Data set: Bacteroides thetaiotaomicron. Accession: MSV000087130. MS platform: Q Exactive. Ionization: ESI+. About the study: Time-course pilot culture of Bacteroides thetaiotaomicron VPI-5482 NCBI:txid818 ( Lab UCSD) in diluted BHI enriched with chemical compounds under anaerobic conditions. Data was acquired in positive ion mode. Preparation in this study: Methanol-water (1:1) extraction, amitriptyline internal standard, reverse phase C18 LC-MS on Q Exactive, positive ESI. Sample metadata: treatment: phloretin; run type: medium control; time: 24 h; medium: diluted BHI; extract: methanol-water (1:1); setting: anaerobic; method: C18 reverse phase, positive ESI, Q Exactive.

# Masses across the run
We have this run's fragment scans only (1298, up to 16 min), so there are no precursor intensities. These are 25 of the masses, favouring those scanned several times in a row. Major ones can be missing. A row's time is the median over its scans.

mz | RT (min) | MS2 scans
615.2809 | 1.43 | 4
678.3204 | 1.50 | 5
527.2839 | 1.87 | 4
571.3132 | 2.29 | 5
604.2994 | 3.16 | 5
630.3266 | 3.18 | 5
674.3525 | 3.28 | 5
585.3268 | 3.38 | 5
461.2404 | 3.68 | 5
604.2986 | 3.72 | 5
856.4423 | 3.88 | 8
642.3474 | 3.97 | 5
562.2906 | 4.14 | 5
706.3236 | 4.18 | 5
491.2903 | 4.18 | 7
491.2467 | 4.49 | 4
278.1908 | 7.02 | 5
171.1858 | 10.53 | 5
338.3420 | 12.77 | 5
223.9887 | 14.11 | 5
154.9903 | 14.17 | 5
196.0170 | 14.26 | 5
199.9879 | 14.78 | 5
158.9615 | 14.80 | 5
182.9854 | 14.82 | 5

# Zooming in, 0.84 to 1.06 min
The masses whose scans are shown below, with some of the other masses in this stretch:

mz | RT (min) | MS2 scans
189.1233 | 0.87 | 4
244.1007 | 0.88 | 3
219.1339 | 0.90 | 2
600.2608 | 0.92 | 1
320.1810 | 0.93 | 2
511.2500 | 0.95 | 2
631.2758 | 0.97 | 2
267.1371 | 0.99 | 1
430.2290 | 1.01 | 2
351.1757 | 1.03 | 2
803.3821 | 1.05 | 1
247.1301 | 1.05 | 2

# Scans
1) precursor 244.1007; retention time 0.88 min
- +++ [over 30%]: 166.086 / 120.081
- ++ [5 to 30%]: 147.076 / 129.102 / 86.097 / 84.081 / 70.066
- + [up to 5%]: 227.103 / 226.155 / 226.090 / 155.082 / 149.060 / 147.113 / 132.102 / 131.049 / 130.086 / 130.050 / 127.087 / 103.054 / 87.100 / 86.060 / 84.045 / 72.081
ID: Formula C11H17NO3S ([M+H]+), rings plus double bonds: 4. No structure assigned.
Assigned peaks:
- m/z 70.066 C4H8N+
- m/z 84.081 C5H10N+
- m/z 86.097 C5H12N+
- m/z 120.081 C8H10N+
- m/z 131.049 C9H7O+
- m/z 166.086 C9H12NO2+ (C2H6OS lost)

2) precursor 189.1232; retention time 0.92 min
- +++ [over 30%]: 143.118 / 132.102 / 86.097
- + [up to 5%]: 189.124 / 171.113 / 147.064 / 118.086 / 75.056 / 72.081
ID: The ion is C8H17N2O3+. Class: Carboxylic acids and derivatives.
Assigned peaks:
- m/z 86.097 C5H12N+
- m/z 132.102 C6H14NO2+ (C2H3NO lost)
- m/z 143.118 C7H15N2O+ (CH2O2 lost)
- m/z 189.124 C8H17N2O3+ precursor

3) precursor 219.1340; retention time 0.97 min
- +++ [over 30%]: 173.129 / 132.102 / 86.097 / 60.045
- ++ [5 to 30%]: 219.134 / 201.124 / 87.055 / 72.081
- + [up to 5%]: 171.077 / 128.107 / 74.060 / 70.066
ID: Serylleucine, C9H18N2O4, [M+H]+, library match (level 2). SMILES CC(C)CC(NC(=O)C(N)CO)C(=O)O No standard was run, so an isomer is possible. Class: Organic acids and derivatives / Carboxylic acids and derivatives.
Assigned peaks:
- m/z 60.045 C2H6NO+
- m/z 70.066 C4H8N+
- m/z 72.081 C4H10N+
- m/z 74.060 C3H8NO+
- m/z 86.097 C5H12N+
- m/z 87.055 C3H7N2O+
- m/z 128.107 C7H14NO+ (C2H5NO3 lost)
- m/z 132.102 C6H14NO2+ (C3H5NO2 lost)
- m/z 173.129 C8H17N2O2+ (CH2O2 lost)
- m/z 201.124 C9H17N2O3+ (H2O lost)
- m/z 219.134 C9H19N2O4+ precursor

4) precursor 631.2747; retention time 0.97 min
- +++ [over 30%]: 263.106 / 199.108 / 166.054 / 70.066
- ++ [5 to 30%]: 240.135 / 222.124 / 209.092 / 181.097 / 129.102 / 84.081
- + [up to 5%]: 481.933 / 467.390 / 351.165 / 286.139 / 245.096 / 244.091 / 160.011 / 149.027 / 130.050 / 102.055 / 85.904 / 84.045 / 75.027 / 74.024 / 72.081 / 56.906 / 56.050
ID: Likely formula C26H42N6O10S ([M+H]+, ion C26H43N6O10S+).
Possible structures for C26H42N6O10S [M+H]+ (probability):
- CS(=O)CCC(NC(=O)C1CCCN1C(=O)C(CCC(=O)O)NC(=O)C(CCCCN)NC(=O)C1CCC(=O)N1)C(=O)O (in silico): 0.21
- not listed: 0.79
Assigned peaks:
- m/z 70.066 C4H8N+
- m/z 74.024 C2H4NO2+
- m/z 84.081 C5H10N+
- m/z 102.055 C4H8NO2+
- m/z 129.102 C6H13N2O+
- m/z 130.050 C5H8NO3+
- m/z 166.054 C5H12NO3S+
- m/z 181.097 C9H13N2O2+
- m/z 199.108 C9H15N2O3+
- m/z 209.092 C10H13N2O3+
- m/z 222.124 C11H16N3O2+
- m/z 240.135 C11H18N3O3+

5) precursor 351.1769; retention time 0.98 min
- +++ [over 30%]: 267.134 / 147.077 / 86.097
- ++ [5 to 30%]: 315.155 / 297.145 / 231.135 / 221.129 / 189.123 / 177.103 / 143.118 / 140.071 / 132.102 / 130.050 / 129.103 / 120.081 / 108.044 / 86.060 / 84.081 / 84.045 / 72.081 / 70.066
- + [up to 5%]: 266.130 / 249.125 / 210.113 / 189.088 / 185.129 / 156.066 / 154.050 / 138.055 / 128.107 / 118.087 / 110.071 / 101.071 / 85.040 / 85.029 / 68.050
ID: Best ion formula, uncertain: C14H27N2O8+.
Assigned peaks:
- m/z 70.066 C4H8N+
- m/z 72.081 C4H10N+
- m/z 84.045 C4H6NO+
- m/z 84.081 C5H10N+
- m/z 85.040 C3H5N2O+
- m/z 86.060 C4H8NO+
- m/z 86.097 C5H12N+
- m/z 108.044 C6H6NO+
- m/z 118.087 C5H12NO2+
- m/z 120.081 C8H10N+
- m/z 128.107 C7H14NO+
- m/z 129.103 C6H13N2O+
- m/z 130.050 C5H8NO3+
- m/z 132.102 C6H14NO2+
- m/z 140.071 C7H10NO2+
- m/z 143.118 C7H15N2O+
- m/z 147.077 C5H11N2O3+
- m/z 177.103 C10H13N2O+
- m/z 189.088 C7H13N2O4+
- m/z 189.123 C8H17N2O3+
- m/z 221.129 C12H17N2O2+
- m/z 231.135 C10H19N2O4+
- m/z 267.134 C13H19N2O4+
- m/z 297.145 C14H21N2O5+ (3 H2O lost)
- m/z 315.155 C14H23N2O6+ (2 H2O lost)

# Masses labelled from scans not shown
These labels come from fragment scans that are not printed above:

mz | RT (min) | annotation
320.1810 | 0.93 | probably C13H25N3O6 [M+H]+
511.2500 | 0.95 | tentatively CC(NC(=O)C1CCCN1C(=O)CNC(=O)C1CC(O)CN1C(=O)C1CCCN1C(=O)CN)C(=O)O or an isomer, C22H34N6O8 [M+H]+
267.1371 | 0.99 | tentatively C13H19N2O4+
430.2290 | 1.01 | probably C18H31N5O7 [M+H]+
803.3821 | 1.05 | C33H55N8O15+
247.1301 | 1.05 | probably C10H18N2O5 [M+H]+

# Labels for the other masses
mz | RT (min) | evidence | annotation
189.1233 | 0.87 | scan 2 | C8H17N2O3+
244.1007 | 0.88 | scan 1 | probably C11H17NO3S [M+H]+
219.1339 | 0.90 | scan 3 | putatively Serylleucine or an isomer, C9H18N2O4 [M+H]+
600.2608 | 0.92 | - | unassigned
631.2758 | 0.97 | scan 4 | probably C26H42N6O10S [M+H]+
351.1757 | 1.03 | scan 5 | tentatively C14H27N2O8+